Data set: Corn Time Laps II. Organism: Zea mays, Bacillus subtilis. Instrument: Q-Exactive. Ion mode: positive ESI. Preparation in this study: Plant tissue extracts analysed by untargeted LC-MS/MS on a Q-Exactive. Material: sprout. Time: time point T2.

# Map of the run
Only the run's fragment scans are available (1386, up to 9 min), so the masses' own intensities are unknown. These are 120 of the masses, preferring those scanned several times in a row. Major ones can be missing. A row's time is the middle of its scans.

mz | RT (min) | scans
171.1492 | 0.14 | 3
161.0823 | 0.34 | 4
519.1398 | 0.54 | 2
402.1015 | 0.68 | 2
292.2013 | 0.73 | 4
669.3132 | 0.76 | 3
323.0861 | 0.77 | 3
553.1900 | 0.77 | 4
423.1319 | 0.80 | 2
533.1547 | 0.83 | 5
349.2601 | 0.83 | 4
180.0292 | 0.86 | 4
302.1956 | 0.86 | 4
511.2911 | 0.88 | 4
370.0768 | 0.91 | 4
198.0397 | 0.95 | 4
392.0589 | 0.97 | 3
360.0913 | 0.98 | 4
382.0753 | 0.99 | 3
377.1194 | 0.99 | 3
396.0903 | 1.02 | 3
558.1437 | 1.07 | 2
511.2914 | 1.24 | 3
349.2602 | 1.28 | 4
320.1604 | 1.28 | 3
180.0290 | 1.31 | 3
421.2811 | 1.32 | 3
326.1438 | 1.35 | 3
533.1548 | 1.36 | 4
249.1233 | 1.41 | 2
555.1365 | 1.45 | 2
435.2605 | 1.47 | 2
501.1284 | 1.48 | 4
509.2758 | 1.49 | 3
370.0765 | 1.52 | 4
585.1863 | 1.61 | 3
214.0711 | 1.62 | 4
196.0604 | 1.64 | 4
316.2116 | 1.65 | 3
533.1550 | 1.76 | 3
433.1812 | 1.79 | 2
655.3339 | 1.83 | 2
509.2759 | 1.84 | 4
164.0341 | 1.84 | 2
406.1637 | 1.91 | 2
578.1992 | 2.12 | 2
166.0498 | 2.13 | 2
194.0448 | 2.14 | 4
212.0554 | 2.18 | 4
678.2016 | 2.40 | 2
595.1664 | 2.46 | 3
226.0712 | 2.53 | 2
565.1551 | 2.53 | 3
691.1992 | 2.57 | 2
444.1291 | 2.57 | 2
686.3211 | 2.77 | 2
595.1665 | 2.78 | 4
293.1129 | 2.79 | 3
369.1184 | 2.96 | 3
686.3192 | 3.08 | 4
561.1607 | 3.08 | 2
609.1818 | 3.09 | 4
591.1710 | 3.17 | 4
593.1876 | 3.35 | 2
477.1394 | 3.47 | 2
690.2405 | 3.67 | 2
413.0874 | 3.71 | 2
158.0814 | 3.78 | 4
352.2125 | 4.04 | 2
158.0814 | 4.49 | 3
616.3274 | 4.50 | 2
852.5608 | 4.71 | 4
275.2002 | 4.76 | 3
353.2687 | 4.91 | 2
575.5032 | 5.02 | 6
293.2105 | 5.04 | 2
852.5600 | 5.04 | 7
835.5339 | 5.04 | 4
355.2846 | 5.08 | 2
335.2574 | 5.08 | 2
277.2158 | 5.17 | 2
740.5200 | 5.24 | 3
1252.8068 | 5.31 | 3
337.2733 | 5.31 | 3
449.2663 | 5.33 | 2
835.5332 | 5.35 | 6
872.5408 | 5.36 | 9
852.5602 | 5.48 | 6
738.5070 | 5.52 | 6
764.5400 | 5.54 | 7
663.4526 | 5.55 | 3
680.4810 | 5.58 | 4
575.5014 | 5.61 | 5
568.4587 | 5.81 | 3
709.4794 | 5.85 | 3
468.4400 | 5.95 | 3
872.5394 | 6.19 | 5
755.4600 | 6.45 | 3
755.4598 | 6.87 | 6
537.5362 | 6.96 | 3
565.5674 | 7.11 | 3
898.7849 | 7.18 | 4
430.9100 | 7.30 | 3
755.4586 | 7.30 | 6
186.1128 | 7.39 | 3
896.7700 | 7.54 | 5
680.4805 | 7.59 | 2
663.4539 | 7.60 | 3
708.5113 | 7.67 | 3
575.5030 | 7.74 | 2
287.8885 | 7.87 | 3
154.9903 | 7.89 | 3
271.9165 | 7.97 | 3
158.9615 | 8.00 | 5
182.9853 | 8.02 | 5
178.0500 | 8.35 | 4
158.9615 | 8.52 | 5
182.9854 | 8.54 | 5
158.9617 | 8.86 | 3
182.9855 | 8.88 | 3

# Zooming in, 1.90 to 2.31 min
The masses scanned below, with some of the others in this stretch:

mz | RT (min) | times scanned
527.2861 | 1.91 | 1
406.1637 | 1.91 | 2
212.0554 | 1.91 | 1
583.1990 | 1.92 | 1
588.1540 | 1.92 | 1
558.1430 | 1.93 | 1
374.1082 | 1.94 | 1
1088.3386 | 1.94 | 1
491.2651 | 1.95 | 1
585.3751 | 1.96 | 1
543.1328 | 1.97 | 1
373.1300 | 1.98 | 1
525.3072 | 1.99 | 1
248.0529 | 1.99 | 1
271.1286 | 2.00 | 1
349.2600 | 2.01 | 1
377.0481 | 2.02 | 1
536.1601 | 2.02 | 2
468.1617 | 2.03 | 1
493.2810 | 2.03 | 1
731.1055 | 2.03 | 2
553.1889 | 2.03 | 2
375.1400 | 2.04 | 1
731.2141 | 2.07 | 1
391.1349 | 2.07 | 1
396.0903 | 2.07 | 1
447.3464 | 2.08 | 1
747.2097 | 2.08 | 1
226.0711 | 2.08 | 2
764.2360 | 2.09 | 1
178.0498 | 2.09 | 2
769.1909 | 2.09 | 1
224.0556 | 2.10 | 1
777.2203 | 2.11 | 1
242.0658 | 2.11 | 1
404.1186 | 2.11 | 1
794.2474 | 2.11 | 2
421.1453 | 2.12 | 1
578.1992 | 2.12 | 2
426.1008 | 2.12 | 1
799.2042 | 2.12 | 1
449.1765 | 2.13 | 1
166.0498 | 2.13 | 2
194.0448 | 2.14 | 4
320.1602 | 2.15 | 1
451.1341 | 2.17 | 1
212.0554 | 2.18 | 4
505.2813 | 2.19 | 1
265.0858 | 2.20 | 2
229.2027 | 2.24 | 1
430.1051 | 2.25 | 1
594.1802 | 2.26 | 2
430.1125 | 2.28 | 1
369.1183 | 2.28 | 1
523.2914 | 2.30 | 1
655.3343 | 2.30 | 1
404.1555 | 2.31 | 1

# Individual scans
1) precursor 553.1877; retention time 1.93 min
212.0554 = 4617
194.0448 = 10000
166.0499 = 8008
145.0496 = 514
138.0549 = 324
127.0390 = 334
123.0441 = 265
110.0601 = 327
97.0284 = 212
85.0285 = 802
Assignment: [M+NH4]+ of C21H29NO15; a weak lead is DIBOA dihexose, COc1ccc2c(c1)OC(OC1OC(CO)C(O)C(OC3OC(CO)C(O)C(O)C3O)C1O)C(=O)N2O or something close to it. Estimated probability 0.53. Class: Benzoxazines.
Annotated peaks: m/z 212.0554 C9H10NO5+; m/z 194.0448 C9H8NO4+; m/z 166.0499 C8H8NO3+; m/z 145.0496 C6H9O4+; m/z 85.0285 C4H5O2+
Possible structures for C21H29NO15 [M+NH4]+ (probability): 0.26 DIBOA dihexose, COc1ccc2c(c1)OC(OC1OC(CO)C(O)C(OC3OC(CO)C(O)C(O)C3O)C1O)C(=O)N2O; 0.13 COc1ccc2c(c1)OC(OC1OC(CO)C(O)C(O)C1O)C(=O)N2OC1OC(CO)C(O)C(O)C1O; 0.05 COc1ccc2c(c1)OC(OC1OC(COC3OC(CO)C(O)C(O)C3O)C(O)C(O)C1O)C(=O)N2O (in silico); 0.03 COc1ccc2c(c1)OC(OC1OC(CO)C(OC3OC(CO)C(O)C(O)C3O)C(O)C1O)C(=O)N2O (in silico); 0.03 DIMBOA + O-Hex-Hex, COc1ccc2c(c1)OC(OC1OC(CO)C(O)C(O)C1OC1OC(CO)C(O)C(O)C1O)C(=O)N2O (in silico); 0.50 none of these

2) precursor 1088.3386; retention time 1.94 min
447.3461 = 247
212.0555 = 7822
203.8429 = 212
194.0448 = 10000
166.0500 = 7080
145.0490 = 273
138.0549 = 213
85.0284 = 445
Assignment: C42H62N3O30+; most likely C21H29NO15 as [2M+NH4]+. No structure assigned. Estimated probability 0.89. Class: Benzoxazines. Another ion of the same compound would help confirm this.
Annotated peaks: m/z 212.0555 C9H10NO5+; m/z 194.0448 C9H8NO4+; m/z 166.0500 C8H8NO3+; m/z 85.0284 C4H5O2+

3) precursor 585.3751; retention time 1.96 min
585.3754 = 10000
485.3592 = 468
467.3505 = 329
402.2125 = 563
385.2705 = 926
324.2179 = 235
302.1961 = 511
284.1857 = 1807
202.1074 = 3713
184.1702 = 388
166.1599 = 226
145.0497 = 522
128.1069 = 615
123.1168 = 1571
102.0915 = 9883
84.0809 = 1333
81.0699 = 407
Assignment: Tentative composition C30H53N2O9+. Estimated probability 0.69.
Annotated peaks: m/z 585.3754 precursor; m/z 485.3592 C26H49N2O6+; m/z 402.2125 C19H32NO8+; m/z 385.2705 C20H37N2O5+; m/z 302.1961 C15H28NO5+; m/z 284.1857 C15H26NO4+; m/z 202.1074 C9H16NO4+; m/z 145.0497 C6H9O4+; m/z 128.1069 C7H14NO+; m/z 123.1168 C9H15+; m/z 102.0915 C5H12NO+; m/z 84.0809 C5H10N+; m/z 81.0699 C6H9+
Possible structures for C30H52N2O9 [M+H]+ (probability): 0.10 CC1(C)CC(OC(=O)CCC(=O)OC2CC(C)(C)N(CCOC(=O)CCC(=O)O)C(C)(C)C2)CC(C)(C)N1CCO (in silico); 0.90 none of these

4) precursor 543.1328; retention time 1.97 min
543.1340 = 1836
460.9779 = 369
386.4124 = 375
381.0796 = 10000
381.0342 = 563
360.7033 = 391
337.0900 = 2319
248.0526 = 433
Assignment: C21H28NaO15+; most likely C21H28O15 as [M+Na]+. No structure assigned. Another ion of the same compound would help confirm this. Estimated probability 0.70.
Annotated peaks: m/z 543.1340 precursor; m/z 381.0796 C15H18NaO10+; m/z 337.0900 C14H18NaO8+

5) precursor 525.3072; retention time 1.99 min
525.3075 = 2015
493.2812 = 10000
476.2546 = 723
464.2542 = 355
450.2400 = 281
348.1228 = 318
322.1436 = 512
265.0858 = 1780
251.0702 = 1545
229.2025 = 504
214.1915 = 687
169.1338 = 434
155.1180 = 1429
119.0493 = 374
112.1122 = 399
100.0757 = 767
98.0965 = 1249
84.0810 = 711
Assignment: C29H41N4O5+; most likely C29H40N4O5 as [M+H]+. No structure assigned. Estimated probability 0.85.
Annotated peaks: m/z 525.3075 precursor; m/z 493.2812 C28H37N4O4+ loss of CH4O; m/z 476.2546 C28H34N3O4+; m/z 322.1436 C20H20NO3+; m/z 265.0858 C17H13O3+; m/z 251.0702 C16H11O3+; m/z 229.2025 C11H25N4O+; m/z 214.1915 C11H24N3O+; m/z 169.1338 C9H17N2O+; m/z 155.1180 C8H15N2O+; m/z 100.0757 C5H10NO+; m/z 98.0965 C6H12N+; m/z 84.0810 C5H10N+

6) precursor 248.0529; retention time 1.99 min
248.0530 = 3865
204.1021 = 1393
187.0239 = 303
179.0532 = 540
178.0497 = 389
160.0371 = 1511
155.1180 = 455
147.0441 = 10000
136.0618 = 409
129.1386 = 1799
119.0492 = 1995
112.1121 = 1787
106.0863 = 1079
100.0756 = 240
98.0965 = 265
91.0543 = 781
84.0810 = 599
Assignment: C10H11NNaO5+; most likely C10H11NO5 as [M+Na]+. No structure assigned. Another ion of the same compound would help confirm this. Estimated probability 0.91.
Annotated peaks: m/z 248.0530 precursor; m/z 160.0371 C7H7NNaO2+ loss of C3H4O3; m/z 147.0441 C9H7O2+; m/z 119.0492 C8H7O+; m/z 91.0543 C7H7+

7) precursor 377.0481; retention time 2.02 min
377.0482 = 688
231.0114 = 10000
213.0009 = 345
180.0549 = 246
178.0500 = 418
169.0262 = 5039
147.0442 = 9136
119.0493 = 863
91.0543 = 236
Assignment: [M+Na]+ of C15H14O10; best candidate, uncertain: O=C(O)CC(O)(C(=O)O)C(OC(=O)C=Cc1ccc(O)cc1)C(=O)O. Estimated probability 0.61.
Annotated peaks: m/z 377.0482 precursor; m/z 231.0114 C6H8NaO8+; m/z 169.0262 C9H6NaO2+; m/z 147.0442 C9H7O2+; m/z 119.0493 C8H7O+
Possible structures for C15H14O10 [M+Na]+ (probability): 0.61 O=C(O)CC(O)(C(=O)O)C(OC(=O)C=Cc1ccc(O)cc1)C(=O)O; 0.39 none of these

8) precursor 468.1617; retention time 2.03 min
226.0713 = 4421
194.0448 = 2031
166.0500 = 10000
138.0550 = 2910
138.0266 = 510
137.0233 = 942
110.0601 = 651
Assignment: Tentative composition C20H26N3O10+. Another ion of the same compound would help confirm this. Estimated probability 0.61.
Annotated peaks: m/z 226.0713 C10H12NO5+; m/z 194.0448 C9H8NO4+; m/z 166.0500 C8H8NO3+; m/z 138.0550 C7H8NO2+; m/z 137.0233 C7H5O3+; m/z 110.0601 C6H8NO+

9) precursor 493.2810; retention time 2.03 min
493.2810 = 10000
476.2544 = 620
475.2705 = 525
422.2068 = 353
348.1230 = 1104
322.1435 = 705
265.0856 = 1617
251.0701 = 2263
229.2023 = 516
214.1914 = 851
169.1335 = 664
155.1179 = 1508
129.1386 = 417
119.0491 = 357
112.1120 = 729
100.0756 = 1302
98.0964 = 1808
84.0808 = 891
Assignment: [M+H]+ of C28H36N4O4; a weak lead is O=C1C2c3cc(ccc3OC2c2ccc(O)cc2)C2CC(O)=NCCCN1CCCCNCCCN2 or something close to it. Estimated probability 0.50.
Annotated peaks: m/z 493.2810 precursor; m/z 476.2544 C28H34N3O4+ loss of NH3; m/z 475.2705 C28H35N4O3+ loss of H2O; m/z 422.2068 C24H28N3O4+ loss of C4H9N; m/z 348.1230 C21H18NO4+; m/z 322.1435 C20H20NO3+; m/z 265.0856 C17H13O3+; m/z 251.0701 C16H11O3+; m/z 229.2023 C11H25N4O+; m/z 214.1914 C11H24N3O+; m/z 169.1335 C9H17N2O+; m/z 155.1179 C8H15N2O+; m/z 129.1386 C7H17N2+; m/z 119.0491 C8H7O+; m/z 112.1120 C7H14N+; m/z 100.0756 C5H10NO+; m/z 98.0964 C6H12N+; m/z 84.0808 C5H10N+
Possible structures for C28H36N4O4 [M+H]+ (probability): 0.28 O=C1C2c3cc(ccc3OC2c2ccc(O)cc2)C2CC(O)=NCCCN1CCCCNCCCN2; 0.17 O=C1CC2NCCCNCCCCN(CCCN1)C(=O)C=Cc1ccc(O)c(c1)Oc1ccc2cc1; 0.05 O=C1CC2NCCCCNCCCN(CCCN1)C(=O)C1c3cc2ccc3OC1c1ccc(O)cc1; 0.04 O=C1CC2NCCCNCCCCN(CCCN1)C(=O)C1c3c(cccc32)OC1c1ccc(O)cc1; 0.46 none of these

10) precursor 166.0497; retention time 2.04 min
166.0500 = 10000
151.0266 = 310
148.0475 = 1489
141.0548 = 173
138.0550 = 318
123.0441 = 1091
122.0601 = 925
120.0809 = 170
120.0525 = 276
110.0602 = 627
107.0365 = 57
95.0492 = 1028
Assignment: Composition C8H8NO3+; not identified further. May be an in-source fragment. Estimated probability 1.00.
Annotated peaks: m/z 166.0500 precursor; m/z 151.0266 C7H5NO3+•; m/z 138.0550 C7H8NO2+ loss of CO; m/z 123.0441 C7H7O2+ loss of HNCO; m/z 122.0601 C7H8NO+ loss of CO2; m/z 110.0602 C6H8NO+ loss of C2O2; m/z 95.0492 C6H7O+ loss of C2HNO2

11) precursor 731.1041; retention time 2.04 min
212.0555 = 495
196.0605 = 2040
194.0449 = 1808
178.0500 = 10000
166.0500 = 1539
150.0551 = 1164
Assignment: Comes out with scan 7, and the two masses fit one molecule, C15H14O10, as [M+Na]+ there and [2M+Na]+ here. That would make the ion C30H28NaO20+.

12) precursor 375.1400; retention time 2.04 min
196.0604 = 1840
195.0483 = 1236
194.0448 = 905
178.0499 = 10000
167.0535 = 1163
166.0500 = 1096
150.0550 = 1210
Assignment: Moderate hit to HMBOA + O-Hex, COc1ccc2c(c1)OC(OC1OC(CO)C(O)C(O)C1O)C(=O)N2; C15H19NO9 as [M+NH4]+. The formula is firmer than the structure. Class: Organic oxygen compounds / Organooxygen compounds.
Annotated peaks: m/z 196.0604 C9H10NO4+; m/z 178.0499 C9H8NO3+; m/z 150.0550 C8H8NO2+

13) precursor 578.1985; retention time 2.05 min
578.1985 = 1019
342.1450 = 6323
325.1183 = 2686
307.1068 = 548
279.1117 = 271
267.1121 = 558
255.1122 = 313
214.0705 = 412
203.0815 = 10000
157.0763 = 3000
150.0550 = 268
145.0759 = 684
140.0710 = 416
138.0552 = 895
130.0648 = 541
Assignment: By mass alone: 157.0763 C10H9N2+, 145.0759 C9H9N2+, 138.0552 C7H8NO2+, 130.0648 C9H8N+. Formula candidates: C26H32N3O12+ 0.46; C18H38N5O12P2+ 0.16. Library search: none.

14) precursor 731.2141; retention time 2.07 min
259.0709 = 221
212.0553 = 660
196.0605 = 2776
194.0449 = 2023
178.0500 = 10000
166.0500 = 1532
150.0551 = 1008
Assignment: Formula candidates: C30H39N2O19+ 0.50. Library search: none.

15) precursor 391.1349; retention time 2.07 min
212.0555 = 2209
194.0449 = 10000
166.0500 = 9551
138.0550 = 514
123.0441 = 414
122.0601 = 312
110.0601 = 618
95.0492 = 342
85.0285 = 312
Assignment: Likely DIMBOA + O-Hex, COc1ccc2c(c1)OC(OC1OC(CO)C(O)C(O)C1O)C(=O)N2O or a close isomer (C15H19NO10, [M+NH4]+). Estimated probability 0.90. Class: Organooxygen compounds.
Annotated peaks: m/z 212.0555 C9H10NO5+; m/z 194.0449 C9H8NO4+; m/z 166.0500 C8H8NO3+; m/z 138.0550 C7H8NO2+; m/z 123.0441 C7H7O2+; m/z 110.0601 C6H8NO+

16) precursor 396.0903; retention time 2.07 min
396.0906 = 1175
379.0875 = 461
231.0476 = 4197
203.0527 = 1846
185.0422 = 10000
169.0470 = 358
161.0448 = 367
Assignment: Comes out with scan 15, and the two masses fit one molecule, C15H19NO10, as [M+NH4]+ there and [M+Na]+ here. Likely DIMBOA + O-Hex, COc1ccc2c(c1)OC(OC1OC(CO)C(O)C(O)C1O)C(=O)N2O or a close isomer (C15H19NO10, [M+Na]+). Estimated probability 0.86.
Annotated peaks: m/z 396.0906 precursor; m/z 231.0476 C7H12NaO7+; m/z 203.0527 C6H12NaO6+; m/z 185.0422 C6H10NaO5+

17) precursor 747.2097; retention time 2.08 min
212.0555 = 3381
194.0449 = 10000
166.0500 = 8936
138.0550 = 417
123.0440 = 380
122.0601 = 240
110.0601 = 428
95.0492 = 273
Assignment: Elutes with scan 15, and together they fit one molecule, C15H19NO10, as [M+NH4]+ there and [2M+H]+ here. So this ion is probably C30H39N2O20+.
Annotated peaks: m/z 212.0555 C9H10NO5+; m/z 194.0449 C9H8NO4+; m/z 166.0500 C8H8NO3+; m/z 138.0550 C7H8NO2+; m/z 110.0601 C6H8NO+

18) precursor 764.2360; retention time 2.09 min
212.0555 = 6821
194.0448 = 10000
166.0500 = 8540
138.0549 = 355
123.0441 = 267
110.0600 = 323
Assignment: Comes out with scan 15, and together they fit one molecule, C15H19NO10, as [M+NH4]+ there and [2M+NH4]+ here. [2M+NH4]+ of C15H19NO10; a weak lead is DIMBOA + O-Hex, COc1ccc2c(c1)OC(OC1OC(CO)C(O)C(O)C1O)C(=O)N2O or something close to it. Another ion of the same compound would help confirm this. Estimated probability 0.51.
Annotated peaks: m/z 212.0555 C9H10NO5+; m/z 194.0448 C9H8NO4+; m/z 166.0500 C8H8NO3+

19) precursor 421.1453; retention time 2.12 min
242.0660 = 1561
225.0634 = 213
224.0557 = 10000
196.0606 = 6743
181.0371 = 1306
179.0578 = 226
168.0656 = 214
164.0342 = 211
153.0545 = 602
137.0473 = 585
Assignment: Likely COc1ccc2c(c1OC)OC(OC1OC(CO)C(O)C(O)C1O)C(=O)N2O or a close isomer (C16H21NO11, [M+NH4]+). Estimated probability 0.72. Class: Organooxygen compounds.
Annotated peaks: m/z 242.0660 C10H12NO6+; m/z 224.0557 C10H10NO5+; m/z 196.0606 C9H10NO4+; m/z 181.0371 C8H7NO4+•; m/z 153.0545 C8H9O3+

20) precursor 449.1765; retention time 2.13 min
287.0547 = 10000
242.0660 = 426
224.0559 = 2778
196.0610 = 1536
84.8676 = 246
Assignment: C18H29N2O11+; most likely C18H25NO11 as [M+NH4]+. No structure assigned. This scan alone may not settle the call. Estimated probability 0.70.
Annotated peaks: m/z 287.0547 C15H11O6+; m/z 242.0660 C10H12NO6+; m/z 224.0559 C10H10NO5+; m/z 196.0610 C9H10NO4+

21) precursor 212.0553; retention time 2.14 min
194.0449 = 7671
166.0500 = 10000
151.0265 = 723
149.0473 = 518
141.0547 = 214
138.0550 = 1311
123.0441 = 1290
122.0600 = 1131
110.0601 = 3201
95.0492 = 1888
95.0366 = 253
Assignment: Composition C9H10NO5+; not identified further. Estimated probability 1.00. Class: Benzoxazines.
Annotated peaks: m/z 194.0449 C9H8NO4+ loss of H2O; m/z 166.0500 C8H8NO3+ loss of CH2O2; m/z 138.0550 C7H8NO2+ loss of C2H2O3; m/z 123.0441 C7H7O2+ loss of C2H3NO3; m/z 122.0600 C7H8NO+ loss of C2H2O4; m/z 110.0601 C6H8NO+; m/z 95.0492 C6H7O+

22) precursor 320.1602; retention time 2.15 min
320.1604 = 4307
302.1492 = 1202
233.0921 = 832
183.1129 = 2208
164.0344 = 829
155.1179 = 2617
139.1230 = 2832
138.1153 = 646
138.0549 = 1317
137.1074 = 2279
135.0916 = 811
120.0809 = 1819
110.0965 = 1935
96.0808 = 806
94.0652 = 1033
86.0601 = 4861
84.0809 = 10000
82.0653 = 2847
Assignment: Tentative composition C16H22N3O4+. This scan alone may not settle the call. Estimated probability 0.58.
Annotated peaks: m/z 320.1604 precursor; m/z 302.1492 C16H20N3O3+ loss of H2O; m/z 233.0921 C12H13N2O3+ loss of C4H9NO; m/z 183.1129 C9H15N2O2+; m/z 164.0344 C8H6NO3+; m/z 155.1179 C8H15N2O+; m/z 139.1230 C8H15N2+; m/z 138.0549 C7H8NO2+; m/z 137.1074 C8H13N2+; m/z 135.0916 C8H11N2+; m/z 120.0809 C8H10N+; m/z 110.0965 C7H12N+; m/z 96.0808 C6H10N+; m/z 94.0652 C6H8N+; m/z 86.0601 C4H8NO+; m/z 84.0809 C5H10N+; m/z 82.0653 C5H8N+
Possible structures for C16H21N3O4 [M+H]+ (probability): 0.18 Gly-Phe-Pro, NCC(=O)NC(Cc1ccccc1)C(=O)N1CCCC1C(=O)O; 0.08 Gly-Pro-Phe, NCC(=O)N1CCCC1C(=O)NC(Cc1ccccc1)C(=O)O; 0.74 none of these

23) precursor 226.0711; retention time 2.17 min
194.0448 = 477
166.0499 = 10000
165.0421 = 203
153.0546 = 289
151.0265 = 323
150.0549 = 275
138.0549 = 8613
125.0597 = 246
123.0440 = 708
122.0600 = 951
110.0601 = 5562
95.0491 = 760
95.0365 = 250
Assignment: C10H11NO5, [M+H]+: HDMBOA or an isomer (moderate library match). COc1ccc2c(c1)OC(O)C(=O)N2OC. (Organoheterocyclic compounds / Benzoxazines).
Annotated peaks: m/z 166.0499 C8H8NO3+ loss of C2H4O2; m/z 150.0549 C8H8NO2+ loss of C2H4O3; m/z 138.0549 C7H8NO2+ loss of C3H4O3; m/z 122.0600 C7H8NO+; m/z 110.0601 C6H8NO+

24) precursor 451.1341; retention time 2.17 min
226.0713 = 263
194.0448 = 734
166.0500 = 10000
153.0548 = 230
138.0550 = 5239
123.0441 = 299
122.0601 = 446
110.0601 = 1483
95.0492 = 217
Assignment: Tentative composition C20H23N2O10+. Estimated probability 0.72.
Annotated peaks: m/z 194.0448 C9H8NO4+; m/z 166.0500 C8H8NO3+; m/z 138.0550 C7H8NO2+; m/z 122.0601 C7H8NO+; m/z 110.0601 C6H8NO+

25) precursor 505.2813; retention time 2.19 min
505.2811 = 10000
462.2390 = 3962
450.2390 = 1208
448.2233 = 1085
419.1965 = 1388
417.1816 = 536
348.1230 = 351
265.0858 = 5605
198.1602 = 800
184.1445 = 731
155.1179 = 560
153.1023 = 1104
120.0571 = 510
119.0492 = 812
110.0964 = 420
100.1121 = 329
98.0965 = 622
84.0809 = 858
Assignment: C29H37N4O4+; most likely C29H36N4O4 as [M+H]+. No structure assigned. Estimated probability 0.72.
Annotated peaks: m/z 505.2811 precursor; m/z 462.2390 C27H32N3O4+ loss of C2H5N; m/z 450.2390 C26H32N3O4+ loss of C3H5N; m/z 448.2233 C26H30N3O4+ loss of C3H7N; m/z 419.1965 C25H27N2O4+ loss of C4H10N2; m/z 417.1816 C25H25N2O4+ loss of C4H12N2; m/z 348.1230 C21H18NO4+; m/z 265.0858 C17H13O3+; m/z 198.1602 C10H20N3O+; m/z 184.1445 C9H18N3O+; m/z 155.1179 C8H15N2O+; m/z 153.1023 C8H13N2O+; m/z 119.0492 C8H7O+; m/z 110.0964 C7H12N+; m/z 100.1121 C6H14N+; m/z 98.0965 C6H12N+; m/z 84.0809 C5H10N+

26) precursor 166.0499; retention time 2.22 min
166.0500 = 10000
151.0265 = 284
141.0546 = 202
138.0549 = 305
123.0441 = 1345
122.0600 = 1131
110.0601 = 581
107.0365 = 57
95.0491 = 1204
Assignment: Level 3: C8H7NO3 | [M+H]+ | Coixol or isomer | COc1ccc2[nH]c(=O)oc2c1.
Annotated peaks: m/z 166.0500 precursor; m/z 151.0265 C7H5NO3+•; m/z 138.0549 C7H8NO2+ loss of CO; m/z 123.0441 C7H7O2+ loss of HNCO; m/z 122.0600 C7H8NO+ loss of CO2; m/z 110.0601 C6H8NO+ loss of C2O2; m/z 95.0491 C6H7O+ loss of C2HNO2

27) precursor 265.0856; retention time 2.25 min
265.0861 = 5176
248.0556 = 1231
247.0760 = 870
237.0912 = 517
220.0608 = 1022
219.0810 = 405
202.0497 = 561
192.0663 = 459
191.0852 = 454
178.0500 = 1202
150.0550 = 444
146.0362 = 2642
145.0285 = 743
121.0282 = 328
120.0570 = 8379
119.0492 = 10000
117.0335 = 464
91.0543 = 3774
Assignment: Composition C17H13O3+; not identified further. Estimated probability 0.98.
Annotated peaks: m/z 265.0861 precursor; m/z 247.0760 C17H11O2+ loss of H2O; m/z 237.0912 C16H13O2+ loss of CO; m/z 219.0810 C16H11O+ loss of CH2O2; m/z 191.0852 C15H11+ loss of C2H2O3; m/z 146.0362 C9H6O2+•; m/z 145.0285 C9H5O2+; m/z 120.0570 C8H8O+•; m/z 119.0492 C8H7O+; m/z 117.0335 C8H5O+; m/z 91.0543 C7H7+

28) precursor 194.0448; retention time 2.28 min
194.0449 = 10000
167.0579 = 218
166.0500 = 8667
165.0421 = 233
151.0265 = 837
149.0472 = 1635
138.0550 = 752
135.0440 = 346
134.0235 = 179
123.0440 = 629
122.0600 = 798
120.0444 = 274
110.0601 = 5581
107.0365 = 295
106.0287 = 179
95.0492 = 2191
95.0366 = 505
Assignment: Composition C9H8NO4+; not identified further. Estimated probability 1.00.
Annotated peaks: m/z 194.0449 precursor; m/z 166.0500 C8H8NO3+ loss of CO; m/z 149.0472 C8H7NO2+•; m/z 138.0550 C7H8NO2+ loss of C2O2; m/z 123.0440 C7H7O2+ loss of C2HNO2; m/z 122.0600 C7H8NO+ loss of C2O3; m/z 110.0601 C6H8NO+ loss of C3O3; m/z 95.0492 C6H7O+ loss of C3HNO3

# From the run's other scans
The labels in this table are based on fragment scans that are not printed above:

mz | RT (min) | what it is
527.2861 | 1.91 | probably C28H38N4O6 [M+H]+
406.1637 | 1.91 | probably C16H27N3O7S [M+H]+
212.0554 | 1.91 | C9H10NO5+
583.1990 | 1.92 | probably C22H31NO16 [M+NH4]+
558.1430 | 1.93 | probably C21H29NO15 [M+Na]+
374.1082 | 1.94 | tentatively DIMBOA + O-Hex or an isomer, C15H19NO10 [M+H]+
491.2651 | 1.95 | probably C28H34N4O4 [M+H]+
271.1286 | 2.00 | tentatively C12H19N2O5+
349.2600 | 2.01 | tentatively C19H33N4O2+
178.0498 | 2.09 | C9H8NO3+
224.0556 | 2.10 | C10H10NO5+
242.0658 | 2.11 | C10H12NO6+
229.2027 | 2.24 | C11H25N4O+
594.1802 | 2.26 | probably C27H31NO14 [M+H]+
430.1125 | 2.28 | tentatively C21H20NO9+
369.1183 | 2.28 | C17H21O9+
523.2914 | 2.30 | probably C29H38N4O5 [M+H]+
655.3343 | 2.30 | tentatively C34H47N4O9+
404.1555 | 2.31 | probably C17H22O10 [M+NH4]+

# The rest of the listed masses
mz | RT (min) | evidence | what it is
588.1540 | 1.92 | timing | probably [M+Na]+ of the molecule that gives 583.1990 (C22H31NO16)
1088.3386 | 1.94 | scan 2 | probably C21H29NO15 [2M+NH4]+
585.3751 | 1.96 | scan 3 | tentatively C30H53N2O9+
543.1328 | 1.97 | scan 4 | probably C21H28O15 [M+Na]+
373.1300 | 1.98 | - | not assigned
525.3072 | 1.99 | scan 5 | probably C29H40N4O5 [M+H]+
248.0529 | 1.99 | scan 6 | probably C10H11NO5 [M+Na]+
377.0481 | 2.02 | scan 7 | tentatively O=C(O)CC(O)(C(=O)O)C(OC(=O)C=Cc1ccc(O)cc1)C(=O)O, C15H14O10 [M+Na]+
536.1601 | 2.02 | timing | probably [M+H]+ of the molecule that gives 1088.3386 (C21H29NO15)
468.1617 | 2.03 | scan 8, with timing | probably [2M+NH4]+ of the molecule that gives 226.0711 (tentatively HDMBOA or an isomer)
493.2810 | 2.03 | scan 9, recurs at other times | tentatively O=C1C2c3cc(ccc3OC2c2ccc(O)cc2)C2CC(O)=NCCCN1CCCCNCCCN2 or an isomer, C28H36N4O4 [M+H]+ (perhaps background, or a peak's tail)
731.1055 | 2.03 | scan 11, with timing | probably [2M+Na]+ of the molecule that gives 377.0481 (C15H14O10)
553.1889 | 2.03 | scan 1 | tentatively DIBOA dihexose or an isomer, C21H29NO15 [M+NH4]+
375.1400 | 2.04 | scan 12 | tentatively HMBOA + O-Hex or an isomer, C15H19NO9 [M+NH4]+
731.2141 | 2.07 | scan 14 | not assigned
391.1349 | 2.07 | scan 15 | likely DIMBOA + O-Hex or an isomer, C15H19NO10 [M+NH4]+
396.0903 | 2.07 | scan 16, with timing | probably [M+Na]+ of the molecule that gives 391.1349 (likely DIMBOA + O-Hex or an isomer)
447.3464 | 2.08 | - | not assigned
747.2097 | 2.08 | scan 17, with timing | probably [2M+H]+ of the molecule that gives 391.1349 (likely DIMBOA + O-Hex or an isomer)
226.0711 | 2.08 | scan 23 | tentatively HDMBOA or an isomer, C10H11NO5 [M+H]+
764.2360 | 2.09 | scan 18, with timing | probably [2M+NH4]+ of the molecule that gives 391.1349 (likely DIMBOA + O-Hex or an isomer)
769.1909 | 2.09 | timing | probably [2M+Na]+ of the molecule that gives 391.1349 (likely DIMBOA + O-Hex or an isomer)
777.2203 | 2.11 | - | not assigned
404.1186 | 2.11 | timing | probably [M+H]+ of the molecule that gives 421.1453 (C16H21NO11)
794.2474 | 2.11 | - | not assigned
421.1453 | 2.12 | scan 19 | likely COc1ccc2c(c1OC)OC(OC1OC(CO)C(O)C(O)C1O)C(=O)N2O or an isomer, C16H21NO11 [M+NH4]+
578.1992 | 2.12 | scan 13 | not assigned
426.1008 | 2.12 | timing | probably [M+Na]+ of the molecule that gives 421.1453 (C16H21NO11)
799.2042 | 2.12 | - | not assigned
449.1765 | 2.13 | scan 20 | probably C18H25NO11 [M+NH4]+
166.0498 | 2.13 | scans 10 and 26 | tentatively Coixol or an isomer, C8H7NO3 [M+H]+
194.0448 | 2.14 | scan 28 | C9H8NO4+
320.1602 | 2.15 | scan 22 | tentatively C16H22N3O4+
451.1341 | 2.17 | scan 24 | tentatively C20H23N2O10+
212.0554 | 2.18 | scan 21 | C9H10NO5+
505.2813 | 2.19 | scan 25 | probably C29H36N4O4 [M+H]+
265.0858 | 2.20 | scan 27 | C17H13O3+
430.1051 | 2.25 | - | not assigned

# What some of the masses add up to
- At 1.92 min, 2 masses probably come from one molecule, C22H31NO16: 583.1990 [M+NH4]+ and 588.1540 [M+Na]+.
- At 1.94 min, 2 masses probably come from one molecule, C21H29NO15: 1088.3386 [2M+NH4]+ and 536.1601 [M+H]+.
- At 2.02 min, 2 masses probably come from one molecule, tentatively O=C(O)CC(O)(C(=O)O)C(OC(=O)C=Cc1ccc(O)cc1)C(=O)O (C15H14O10): 377.0481 [M+Na]+ and 731.1055 [2M+Na]+.
- At 2.07 min, 5 masses probably come from one molecule, likely DIMBOA + O-Hex or an isomer (C15H19NO10): 391.1349 [M+NH4]+, 396.0903 [M+Na]+, 747.2097 [2M+H]+, 769.1909 [2M+Na]+ and 764.2360 [2M+NH4]+.
- At 2.08 min, 2 masses probably come from one molecule, tentatively HDMBOA or an isomer (C10H11NO5): 226.0711 [M+H]+ and 468.1617 [2M+NH4]+.
- At 2.12 min, 3 masses probably come from one molecule, likely COc1ccc2c(c1OC)OC(OC1OC(CO)C(O)C(O)C1O)C(=O)N2O or an isomer (C16H21NO11): 421.1453 [M+NH4]+, 404.1186 [M+H]+ and 426.1008 [M+Na]+.